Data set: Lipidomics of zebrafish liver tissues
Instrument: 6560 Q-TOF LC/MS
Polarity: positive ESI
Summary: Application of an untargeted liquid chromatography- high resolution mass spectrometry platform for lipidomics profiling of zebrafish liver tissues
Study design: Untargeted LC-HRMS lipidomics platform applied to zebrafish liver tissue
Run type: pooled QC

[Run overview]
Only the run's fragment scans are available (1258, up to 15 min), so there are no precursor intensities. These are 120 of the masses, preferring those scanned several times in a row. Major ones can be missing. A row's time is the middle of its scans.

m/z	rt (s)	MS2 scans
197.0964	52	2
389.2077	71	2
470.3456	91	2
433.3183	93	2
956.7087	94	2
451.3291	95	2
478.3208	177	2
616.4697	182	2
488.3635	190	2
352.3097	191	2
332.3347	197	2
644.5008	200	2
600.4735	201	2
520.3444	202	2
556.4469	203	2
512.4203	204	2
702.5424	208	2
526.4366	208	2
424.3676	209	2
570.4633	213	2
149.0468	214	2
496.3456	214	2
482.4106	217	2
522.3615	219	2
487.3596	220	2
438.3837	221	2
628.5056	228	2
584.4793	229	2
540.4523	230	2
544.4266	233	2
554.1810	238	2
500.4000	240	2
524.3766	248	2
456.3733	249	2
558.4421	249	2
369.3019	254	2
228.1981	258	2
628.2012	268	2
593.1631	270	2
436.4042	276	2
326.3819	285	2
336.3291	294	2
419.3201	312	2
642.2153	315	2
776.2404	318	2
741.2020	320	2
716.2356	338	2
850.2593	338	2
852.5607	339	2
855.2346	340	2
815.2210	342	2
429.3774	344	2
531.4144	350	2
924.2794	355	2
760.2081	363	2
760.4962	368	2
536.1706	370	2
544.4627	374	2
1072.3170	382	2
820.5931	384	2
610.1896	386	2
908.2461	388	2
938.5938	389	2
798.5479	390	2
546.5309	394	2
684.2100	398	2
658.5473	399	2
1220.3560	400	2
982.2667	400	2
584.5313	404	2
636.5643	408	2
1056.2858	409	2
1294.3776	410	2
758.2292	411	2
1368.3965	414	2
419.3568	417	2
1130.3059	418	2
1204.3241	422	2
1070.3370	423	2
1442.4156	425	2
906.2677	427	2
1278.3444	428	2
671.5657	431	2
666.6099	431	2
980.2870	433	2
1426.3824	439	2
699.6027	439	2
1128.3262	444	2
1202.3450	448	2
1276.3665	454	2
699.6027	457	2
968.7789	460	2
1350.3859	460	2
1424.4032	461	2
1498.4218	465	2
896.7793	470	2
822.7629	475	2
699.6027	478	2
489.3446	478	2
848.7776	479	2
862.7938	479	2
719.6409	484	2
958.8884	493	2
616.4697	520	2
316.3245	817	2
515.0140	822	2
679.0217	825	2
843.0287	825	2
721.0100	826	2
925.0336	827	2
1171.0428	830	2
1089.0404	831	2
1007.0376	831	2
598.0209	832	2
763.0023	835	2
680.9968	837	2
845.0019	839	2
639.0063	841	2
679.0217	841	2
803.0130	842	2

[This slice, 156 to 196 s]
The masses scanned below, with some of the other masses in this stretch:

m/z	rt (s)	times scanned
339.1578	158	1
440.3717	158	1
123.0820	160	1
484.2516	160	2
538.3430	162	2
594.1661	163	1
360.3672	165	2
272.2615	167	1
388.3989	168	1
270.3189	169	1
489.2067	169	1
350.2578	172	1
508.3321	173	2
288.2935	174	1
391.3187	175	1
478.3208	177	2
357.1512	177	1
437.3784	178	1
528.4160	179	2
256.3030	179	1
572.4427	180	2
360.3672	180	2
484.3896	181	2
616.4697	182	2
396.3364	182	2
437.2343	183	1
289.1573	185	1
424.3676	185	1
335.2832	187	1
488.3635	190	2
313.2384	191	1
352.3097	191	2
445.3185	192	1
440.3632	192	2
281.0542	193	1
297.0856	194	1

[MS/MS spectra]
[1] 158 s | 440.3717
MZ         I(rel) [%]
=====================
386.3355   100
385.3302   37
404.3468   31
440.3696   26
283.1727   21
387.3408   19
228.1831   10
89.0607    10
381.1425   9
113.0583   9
Losses from the precursor: 2 H2O to 404.3468, 3 H2O to 386.3355. Fragments with one fitting formula: 89.0607 C4H9O2+.

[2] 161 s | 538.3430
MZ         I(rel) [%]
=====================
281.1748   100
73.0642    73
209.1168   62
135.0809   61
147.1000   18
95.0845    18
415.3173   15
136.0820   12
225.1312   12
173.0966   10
Likely formula C29H44O8 ([M+NH4]+, ion C29H48NO8+). Estimated probability 0.92.
Assigned peaks: m/z 73.0642 C4H9O+; m/z 95.0845 C7H11+; m/z 135.0809 C9H11O+; m/z 173.0966 C12H13O+; m/z 209.1168 C12H17O3+; m/z 281.1748 C16H25O4+
Structure candidates for C29H44O8 [M+NH4]+, most likely first: COCC(C)OCC(O)COc1ccc(C(C)(C)c2ccc(OCC(O)COC(C)COC)cc2)cc1 (in silico): 0.19; something else: 0.81

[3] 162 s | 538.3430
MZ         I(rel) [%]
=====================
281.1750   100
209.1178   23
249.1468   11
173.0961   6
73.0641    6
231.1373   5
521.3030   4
Likely formula C29H44O8 ([M+NH4]+, ion C29H48NO8+). Estimated probability 0.95. Likely class: Benzene and substituted derivatives.
Assigned peaks: m/z 73.0641 C4H9O+; m/z 173.0961 C12H13O+; m/z 209.1178 C12H17O3+; m/z 231.1373 C15H19O2+; m/z 249.1468 C15H21O3+; m/z 281.1750 C16H25O4+
Structure candidates for C29H44O8 [M+NH4]+, most likely first: COCC(C)OCC(O)COc1ccc(C(C)(C)c2ccc(OCC(O)COC(C)COC)cc2)cc1 (in silico): 0.20; something else: 0.80

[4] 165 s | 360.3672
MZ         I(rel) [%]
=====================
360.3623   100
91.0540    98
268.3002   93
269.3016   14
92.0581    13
Cetalkonium, CCCCCCCCCCCCCCCC[N+](C)(C)Cc1ccccc1 or a close isomer (C25H46N, [M]+). Estimated probability 0.97.
Assigned peaks: m/z 91.0540 C7H7+; m/z 268.3002 C18H38N+ (C7H8 lost); m/z 360.3623 C25H46N+ precursor

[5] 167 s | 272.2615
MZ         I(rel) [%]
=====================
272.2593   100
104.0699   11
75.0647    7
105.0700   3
Likely formula C16H33NO2 ([M+H]+, ion C16H34NO2+). Estimated probability 0.77.
Assigned peaks: m/z 104.0699 C4H10NO2+; m/z 105.0700 C8H9+; m/z 272.2593 C16H34NO2+ precursor
Structure candidates for C16H33NO2 [M+H]+, most likely first: 2-(Dodecyldimethylammonio)acetate, CCCCCCCCCCCC[N+](C)(C)CC(=O)[O-]: 0.33; something else: 0.67

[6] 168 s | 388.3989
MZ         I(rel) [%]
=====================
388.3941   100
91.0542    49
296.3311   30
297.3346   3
N-Benzyldimethylstearyl ammonium, CCCCCCCCCCCCCCCCCC[N+](C)(C)Cc1ccccc1 or a close isomer (C27H50N, [M]+). Estimated probability 0.96.
Assigned peaks: m/z 91.0542 C7H7+; m/z 296.3311 C20H42N+ (C7H8 lost); m/z 388.3941 C27H50N+ precursor

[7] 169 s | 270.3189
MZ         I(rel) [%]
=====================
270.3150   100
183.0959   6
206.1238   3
Best ion formula, uncertain: C18H40N+. This scan alone may not settle the call.

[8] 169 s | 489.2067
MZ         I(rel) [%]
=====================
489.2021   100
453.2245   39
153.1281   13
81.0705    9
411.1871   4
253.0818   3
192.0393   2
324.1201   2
Best ion formula, uncertain: C25H35ClNaO6+. This ion alone may not settle the call. Estimated probability 0.68.
Assigned peaks: m/z 81.0705 C6H9+; m/z 153.1281 C10H17O+; m/z 453.2245 C25H34NaO6+ (HCl lost); m/z 489.2021 C25H35ClNaO6+ precursor

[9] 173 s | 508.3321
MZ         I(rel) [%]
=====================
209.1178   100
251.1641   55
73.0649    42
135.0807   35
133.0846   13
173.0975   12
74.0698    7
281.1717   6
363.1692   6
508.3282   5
Likely formula C28H42O7 ([M+NH4]+, ion C28H46NO7+). Estimated probability 0.96. Likely class: Benzene and substituted derivatives.
Assigned peaks: m/z 73.0649 C4H9O+; m/z 135.0807 C9H11O+; m/z 209.1178 C12H17O3+; m/z 251.1641 C15H23O3+; m/z 508.3282 C28H46NO7+ precursor
Structure candidates for C28H42O7 [M+NH4]+, most likely first: COCC(C)OCC(O)COc1ccc(C(C)(C)c2ccc(OCC(O)COC(C)C)cc2)cc1 (in silico): 0.16; something else: 0.84

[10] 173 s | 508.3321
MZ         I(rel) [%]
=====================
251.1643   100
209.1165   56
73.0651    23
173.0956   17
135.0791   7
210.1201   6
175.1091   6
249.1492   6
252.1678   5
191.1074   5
Likely formula C28H42O7 ([M+NH4]+, ion C28H46NO7+). Estimated probability 0.97.
Assigned peaks: m/z 73.0651 C4H9O+; m/z 173.0956 C12H13O+; m/z 191.1074 C12H15O2+; m/z 209.1165 C12H17O3+; m/z 249.1492 C15H21O3+; m/z 251.1643 C15H23O3+
Structure candidates for C28H42O7 [M+NH4]+, most likely first: COCC(C)OCC(O)COc1ccc(C(C)(C)c2ccc(OCC(O)COC(C)C)cc2)cc1 (in silico): 0.16; something else: 0.84

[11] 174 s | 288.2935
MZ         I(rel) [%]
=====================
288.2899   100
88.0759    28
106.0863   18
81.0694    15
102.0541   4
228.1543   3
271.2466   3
Best ion formula, uncertain: C17H38NO2+. Estimated probability 0.62.
Assigned peaks: m/z 81.0694 C6H9+; m/z 88.0759 C4H10NO+; m/z 106.0863 C4H12NO2+; m/z 288.2899 C17H38NO2+ precursor

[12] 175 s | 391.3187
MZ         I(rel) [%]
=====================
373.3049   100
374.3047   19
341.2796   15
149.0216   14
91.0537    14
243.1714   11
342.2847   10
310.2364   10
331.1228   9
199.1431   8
Losses from the precursor: H2O to 373.3049. Fragments with one fitting formula: 91.0537 C7H7+. Ranked ion formulas (unconfirmed): C20H43N2O5+ 0.43.

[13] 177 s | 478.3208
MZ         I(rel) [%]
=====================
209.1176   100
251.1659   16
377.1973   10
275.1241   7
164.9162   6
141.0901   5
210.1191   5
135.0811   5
[M+NH4]+ of C27H40O6; best candidate, uncertain: CC(C)OCC(O)COc1ccc(C(C)(C)c2ccc(OCC(O)COC(C)C)cc2)cc1. This scan alone may not settle the call. Estimated probability 0.54.
Assigned peaks: m/z 135.0811 C9H11O+; m/z 141.0901 C8H13O2+; m/z 209.1176 C12H17O3+; m/z 251.1659 C18H21N+•; m/z 377.1973 C21H29O6+
Structure candidates for C27H40O6 [M+NH4]+, most likely first: CC(C)OCC(O)COc1ccc(C(C)(C)c2ccc(OCC(O)COC(C)C)cc2)cc1: 0.54; something else: 0.46

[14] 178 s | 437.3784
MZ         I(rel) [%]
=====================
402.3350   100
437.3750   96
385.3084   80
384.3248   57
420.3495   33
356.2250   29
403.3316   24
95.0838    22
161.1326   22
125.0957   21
Best ion formula, uncertain: C26H49N2O3+. Estimated probability 0.55.
Assigned peaks: m/z 125.0957 C8H13O+; m/z 161.1326 C12H17+; m/z 384.3248 C26H42NO+ (2 H2O + NH3 lost); m/z 402.3350 C26H44NO2+ (H2O + NH3 lost); m/z 403.3316 C25H43N2O2+; m/z 420.3495 C26H46NO3+ (NH3 lost); m/z 437.3750 C26H49N2O3+ precursor

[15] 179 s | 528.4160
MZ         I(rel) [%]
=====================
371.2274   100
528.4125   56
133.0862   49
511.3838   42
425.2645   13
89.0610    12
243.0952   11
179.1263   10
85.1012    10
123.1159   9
[M+NH4]+ of C26H54O9; a weak lead is CCCCCCCCCCOCCOCCOCCOCCOCCOCCOCCOCCO or something close to it. Estimated probability 0.53.
Assigned peaks: m/z 85.1012 C6H13+; m/z 123.1159 C9H15+; m/z 133.0862 C6H13O3+; m/z 371.2274 C16H35O9+; m/z 511.3838 C26H55O9+ (NH3 lost); m/z 528.4125 C26H58NO9+ precursor

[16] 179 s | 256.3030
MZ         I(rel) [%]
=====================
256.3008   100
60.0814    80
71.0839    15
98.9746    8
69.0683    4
Best ion formula, uncertain: C17H38N+. This scan alone may not settle the call. Estimated probability 0.89.
Assigned peaks: m/z 60.0814 C3H10N+; m/z 256.3008 C17H38N+ precursor

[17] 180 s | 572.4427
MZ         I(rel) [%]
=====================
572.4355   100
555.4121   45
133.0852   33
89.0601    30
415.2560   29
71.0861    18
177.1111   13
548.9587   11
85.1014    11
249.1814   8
Likely formula C28H58O10 ([M+NH4]+, ion C28H62NO10+). Estimated probability 0.93.
Assigned peaks: m/z 71.0861 C5H11+; m/z 85.1014 C6H13+; m/z 89.0601 C4H9O2+; m/z 133.0852 C6H13O3+; m/z 177.1111 C8H17O4+; m/z 415.2560 C18H39O10+; m/z 555.4121 C28H59O10+ (NH3 lost); m/z 572.4355 C28H62NO10+ precursor
Structure candidates for C28H58O10 [M+NH4]+, most likely first: CCCCCCCCCCOCCOCCOCCOCCOCCOCCOCCOCCOCCO: 0.32; CC(C)CCCCCCCOCCOCCOCCOCCOCCOCCOCCOCCOCCO: 0.04; something else: 0.64

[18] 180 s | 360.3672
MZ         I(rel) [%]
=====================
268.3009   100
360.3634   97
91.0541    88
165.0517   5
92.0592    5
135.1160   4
Cetalkonium, CCCCCCCCCCCCCCCC[N+](C)(C)Cc1ccccc1 or a close isomer (C25H46N, [M]+). Estimated probability 0.97. Likely class: Benzene and substituted derivatives.
Assigned peaks: m/z 91.0541 C7H7+; m/z 135.1160 C10H15+; m/z 268.3009 C18H38N+ (C7H8 lost); m/z 360.3634 C25H46N+ precursor

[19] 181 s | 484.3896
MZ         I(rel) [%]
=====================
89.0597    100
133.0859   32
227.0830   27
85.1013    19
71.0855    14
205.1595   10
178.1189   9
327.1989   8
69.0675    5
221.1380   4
Likely formula C24H50O8 ([M+NH4]+, ion C24H54NO8+). Estimated probability 0.91.
Assigned peaks: m/z 71.0855 C5H11+; m/z 85.1013 C6H13+; m/z 89.0597 C4H9O2+; m/z 133.0859 C6H13O3+; m/z 205.1595 C14H21O+; m/z 221.1380 C10H21O5+; m/z 327.1989 C14H31O8+

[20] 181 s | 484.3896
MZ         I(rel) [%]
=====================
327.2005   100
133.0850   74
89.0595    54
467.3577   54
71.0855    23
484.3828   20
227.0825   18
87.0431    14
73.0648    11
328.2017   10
[M+NH4]+ of C24H50O8; a weak lead is CCCCCCCCCCOCCOCCOCCOCCOCCOCCOCCO or something close to it. Estimated probability 0.51.
Assigned peaks: m/z 71.0855 C5H11+; m/z 73.0648 C4H9O+; m/z 87.0431 C4H7O2+; m/z 89.0595 C4H9O2+; m/z 133.0850 C6H13O3+; m/z 327.2005 C14H31O8+; m/z 467.3577 C24H51O8+ (NH3 lost); m/z 484.3828 C24H54NO8+ precursor
Structure candidates for C24H50O8 [M+NH4]+, most likely first: CCCCCCCCCCOCCOCCOCCOCCOCCOCCOCCO: 0.28; CCCCCC(CCC)COCCOCCOCCOCCOCCOCCOCCO: 0.06; CC(C)CCCCCCCOCCOCCOCCOCCOCCOCCOCCO: 0.03; something else: 0.63

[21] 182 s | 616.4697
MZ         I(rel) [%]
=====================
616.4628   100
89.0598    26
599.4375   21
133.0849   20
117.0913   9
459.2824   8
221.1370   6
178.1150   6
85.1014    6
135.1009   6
[M+NH4]+ of C30H62O11; a weak lead is CCCCCCCCCCOCCOCCOCCOCCOCCOCCOCCOCCOCCOCCO or something close to it. Estimated probability 0.52.
Assigned peaks: m/z 85.1014 C6H13+; m/z 89.0598 C4H9O2+; m/z 117.0913 C6H13O2+; m/z 133.0849 C6H13O3+; m/z 135.1009 C6H15O3+; m/z 221.1370 C10H21O5+; m/z 459.2824 C20H43O11+; m/z 599.4375 C30H63O11+ (NH3 lost); m/z 616.4628 C30H66NO11+ precursor
Structure candidates for C30H62O11 [M+NH4]+, most likely first: CCCCCCCCCCOCCOCCOCCOCCOCCOCCOCCOCCOCCOCCO: 0.31; something else: 0.69

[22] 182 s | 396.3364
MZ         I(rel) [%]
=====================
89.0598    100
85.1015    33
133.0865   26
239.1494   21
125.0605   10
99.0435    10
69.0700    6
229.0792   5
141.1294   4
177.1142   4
Likely formula C20H42O6 ([M+NH4]+, ion C20H46NO6+). Estimated probability 0.91.
Assigned peaks: m/z 69.0700 C5H9+; m/z 85.1015 C6H13+; m/z 89.0598 C4H9O2+; m/z 99.0435 C5H7O2+; m/z 125.0605 C7H9O2+; m/z 133.0865 C6H13O3+; m/z 239.1494 C10H23O6+
Structure candidates for C20H42O6 [M+NH4]+, most likely first: 2-[2-[2-[2-(2-decoxyethoxy)ethoxy]ethoxy]ethoxy]ethanol, CCCCCCCCCCOCCOCCOCCOCCOCCO: 0.52; CCCCC(C)CCCCOCCOCCOCCOCCOCCO: 0.06; CCCCCCC(C)CCOCCOCCOCCOCCOCCO: 0.05; CC(C)CCCCCCCOCCOCCOCCOCCOCCO: 0.04; CCCCCC(C)CCCOCCOCCOCCOCCOCCO: 0.04; something else: 0.29

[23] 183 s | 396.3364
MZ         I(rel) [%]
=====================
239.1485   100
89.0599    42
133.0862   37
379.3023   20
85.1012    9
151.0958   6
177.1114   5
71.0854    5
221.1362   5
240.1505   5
[M+NH4]+ of C20H42O6; a weak lead is 2-[2-[2-[2-(2-decoxyethoxy)ethoxy]ethoxy]ethoxy]ethanol, CCCCCCCCCCOCCOCCOCCOCCOCCO or something close to it. Estimated probability 0.53. Likely class: Organooxygen compounds.
Assigned peaks: m/z 71.0854 C5H11+; m/z 85.1012 C6H13+; m/z 89.0599 C4H9O2+; m/z 133.0862 C6H13O3+; m/z 151.0958 C6H15O4+; m/z 177.1114 C8H17O4+; m/z 239.1485 C10H23O6+
Structure candidates for C20H42O6 [M+NH4]+, most likely first: 2-[2-[2-[2-(2-decoxyethoxy)ethoxy]ethoxy]ethoxy]ethanol, CCCCCCCCCCOCCOCCOCCOCCOCCO: 0.34; CCCCC(C)CCCCOCCOCCOCCOCCOCCO: 0.06; CCCCCC(CCC)COCCOCCOCCOCCOCCO: 0.04; something else: 0.56

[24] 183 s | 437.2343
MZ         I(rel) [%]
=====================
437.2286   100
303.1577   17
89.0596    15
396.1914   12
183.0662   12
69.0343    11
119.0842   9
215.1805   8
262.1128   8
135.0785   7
Fragments with one fitting formula: 89.0596 C4H9O2+, 69.0343 C4H5O+. Commonly read as 89.0596 (polyethylene glycol unit), though other structures fit.

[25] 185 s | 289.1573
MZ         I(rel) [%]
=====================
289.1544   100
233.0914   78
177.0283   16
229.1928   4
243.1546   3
Likely formula C12H27O4P ([M+Na]+, ion C12H27NaO4P+). Estimated probability 0.98.
Assigned peaks: m/z 177.0283 C4H11NaO4P+; m/z 233.0914 C8H19NaO4P+ (C4H8 lost); m/z 289.1544 C12H27NaO4P+ precursor
Structure candidates for C12H27O4P [M+Na]+, most likely first: Triisobutyl phosphate, CC(C)COP(=O)(OCC(C)C)OCC(C)C: 0.27; Tributyl phosphate, CCCCOP(=O)(OCCCC)OCCCC: 0.06; something else: 0.67

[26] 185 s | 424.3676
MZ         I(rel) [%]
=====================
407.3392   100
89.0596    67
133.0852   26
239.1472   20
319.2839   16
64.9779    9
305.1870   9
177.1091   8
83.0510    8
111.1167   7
Composition C22H50NO6+; not identified further. Estimated probability 1.00. Likely class: Organooxygen compounds.
Assigned peaks: m/z 111.1167 C8H15+; m/z 239.1472 C10H23O6+; m/z 319.2839 C18H39O4+

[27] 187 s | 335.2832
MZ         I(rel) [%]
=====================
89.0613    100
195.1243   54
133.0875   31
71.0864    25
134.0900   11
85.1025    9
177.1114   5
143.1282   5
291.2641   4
Composition C18H39O5+; not identified further. This scan alone may not settle the call. Much of the strong signal is not assigned to this ion.

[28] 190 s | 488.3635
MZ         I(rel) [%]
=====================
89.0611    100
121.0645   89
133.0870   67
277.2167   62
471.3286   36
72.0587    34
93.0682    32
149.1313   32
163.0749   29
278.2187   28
Composition C26H50NO7+; not identified further. This scan alone may not settle the call.

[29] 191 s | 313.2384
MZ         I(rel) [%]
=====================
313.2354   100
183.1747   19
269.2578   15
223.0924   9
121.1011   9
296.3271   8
Best ion formula, uncertain: C16H34NaO4+. This ion alone may not settle the call.

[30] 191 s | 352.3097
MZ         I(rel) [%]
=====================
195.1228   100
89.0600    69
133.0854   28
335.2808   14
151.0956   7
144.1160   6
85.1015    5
Best ion formula, uncertain: C18H42NO5+. This ion alone may not settle the call. Estimated probability 0.61.
Assigned peaks: m/z 85.1015 C6H13+; m/z 151.0956 C6H15O4+; m/z 195.1228 C8H19O5+; m/z 335.2808 C18H39O5+ (NH3 lost)

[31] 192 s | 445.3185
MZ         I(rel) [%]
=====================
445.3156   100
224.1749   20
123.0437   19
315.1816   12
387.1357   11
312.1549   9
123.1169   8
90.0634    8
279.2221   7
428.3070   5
Composition C22H46NaO7+; not identified further. This ion alone may not settle the call.

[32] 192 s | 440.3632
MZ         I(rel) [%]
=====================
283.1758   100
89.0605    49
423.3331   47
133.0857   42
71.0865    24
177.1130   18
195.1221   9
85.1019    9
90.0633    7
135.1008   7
[M+NH4]+ of C22H46O7; a weak lead is CCCCCCCCCCOCCOCCOCCOCCOCCOCCO or something close to it. Estimated probability 0.51. Likely class: Organooxygen compounds.
Assigned peaks: m/z 71.0865 C5H11+; m/z 85.1019 C6H13+; m/z 89.0605 C4H9O2+; m/z 133.0857 C6H13O3+; m/z 135.1008 C6H15O3+; m/z 177.1130 C8H17O4+; m/z 195.1221 C8H19O5+; m/z 283.1758 C12H27O7+; m/z 423.3331 C22H47O7+ (NH3 lost)
Structure candidates for C22H46O7 [M+NH4]+, most likely first: CCCCCCCCCCOCCOCCOCCOCCOCCOCCO: 0.42; CCCCCCCCC(C)OCCOCCOCCOCCOCCOCCO (in silico): 0.05; CCCCCC(CCC)COCCOCCOCCOCCOCCOCCO: 0.05; something else: 0.48

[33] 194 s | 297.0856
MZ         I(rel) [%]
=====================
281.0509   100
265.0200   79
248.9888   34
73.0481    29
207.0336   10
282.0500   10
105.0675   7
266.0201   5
Likely siloxane background ion. Estimated probability 0.95.

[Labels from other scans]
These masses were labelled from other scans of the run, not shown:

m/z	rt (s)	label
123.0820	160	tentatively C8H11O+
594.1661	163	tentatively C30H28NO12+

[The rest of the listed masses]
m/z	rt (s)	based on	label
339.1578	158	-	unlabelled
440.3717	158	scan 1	unlabelled
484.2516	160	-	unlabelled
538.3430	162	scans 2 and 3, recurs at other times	probably C29H44O8 [M+NH4]+ (perhaps background, or a peak's tail)
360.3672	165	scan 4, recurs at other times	Cetalkonium or an isomer, C25H46N [M]+, usually a lab contaminant (perhaps background, or a peak's tail)
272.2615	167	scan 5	probably C16H33NO2 [M+H]+
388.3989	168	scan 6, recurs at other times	N-Benzyldimethylstearyl ammonium or an isomer, C27H50N [M]+, usually a lab contaminant (perhaps background, or a peak's tail)
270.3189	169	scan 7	tentatively C18H40N+
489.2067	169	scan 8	tentatively C25H35ClNaO6+
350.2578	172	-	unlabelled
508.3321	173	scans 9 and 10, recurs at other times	probably C28H42O7 [M+NH4]+ (perhaps background, or a peak's tail)
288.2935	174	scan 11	tentatively C17H38NO2+
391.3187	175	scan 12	unlabelled
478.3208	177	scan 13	tentatively CC(C)OCC(O)COc1ccc(C(C)(C)c2ccc(OCC(O)COC(C)C)cc2)cc1, C27H40O6 [M+NH4]+, usually a lab contaminant
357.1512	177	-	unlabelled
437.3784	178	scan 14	tentatively C26H49N2O3+
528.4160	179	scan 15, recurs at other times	tentatively CCCCCCCCCCOCCOCCOCCOCCOCCOCCOCCOCCO or an isomer, C26H54O9 [M+NH4]+, usually a lab contaminant (perhaps background, or a peak's tail)
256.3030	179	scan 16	tentatively C17H38N+
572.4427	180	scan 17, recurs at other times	probably C28H58O10 [M+NH4]+ (perhaps background, or a peak's tail)
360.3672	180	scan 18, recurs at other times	Cetalkonium or an isomer, C25H46N [M]+, usually a lab contaminant (perhaps background, or a peak's tail)
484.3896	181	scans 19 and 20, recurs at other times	tentatively CCCCCCCCCCOCCOCCOCCOCCOCCOCCOCCO or an isomer, C24H50O8 [M+NH4]+, usually a lab contaminant (perhaps background, or a peak's tail)
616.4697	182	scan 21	tentatively CCCCCCCCCCOCCOCCOCCOCCOCCOCCOCCOCCOCCOCCO or an isomer, C30H62O11 [M+NH4]+, usually a lab contaminant
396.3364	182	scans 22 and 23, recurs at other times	tentatively 2-[2-[2-[2-(2-decoxyethoxy)ethoxy]ethoxy]ethoxy]ethanol or an isomer, C20H42O6 [M+NH4]+, usually a lab contaminant (perhaps background, or a peak's tail)
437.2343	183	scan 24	unlabelled
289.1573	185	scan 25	probably C12H27O4P [M+Na]+
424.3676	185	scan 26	C22H50NO6+, in a PEG-type series, so probably a contaminant
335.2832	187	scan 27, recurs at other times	probably C18H39O5+ (the spectrum may be mixed) (perhaps background, or a peak's tail)
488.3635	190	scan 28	probably C26H50NO7+
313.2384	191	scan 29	tentatively C16H34NaO4+
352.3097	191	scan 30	tentatively C18H42NO5+
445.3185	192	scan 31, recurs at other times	probably C22H46NaO7+ (perhaps background, or a peak's tail)
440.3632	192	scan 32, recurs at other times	tentatively CCCCCCCCCCOCCOCCOCCOCCOCCOCCO or an isomer, C22H46O7 [M+NH4]+, usually a lab contaminant (perhaps background, or a peak's tail)
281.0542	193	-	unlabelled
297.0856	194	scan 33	probably a siloxane background ion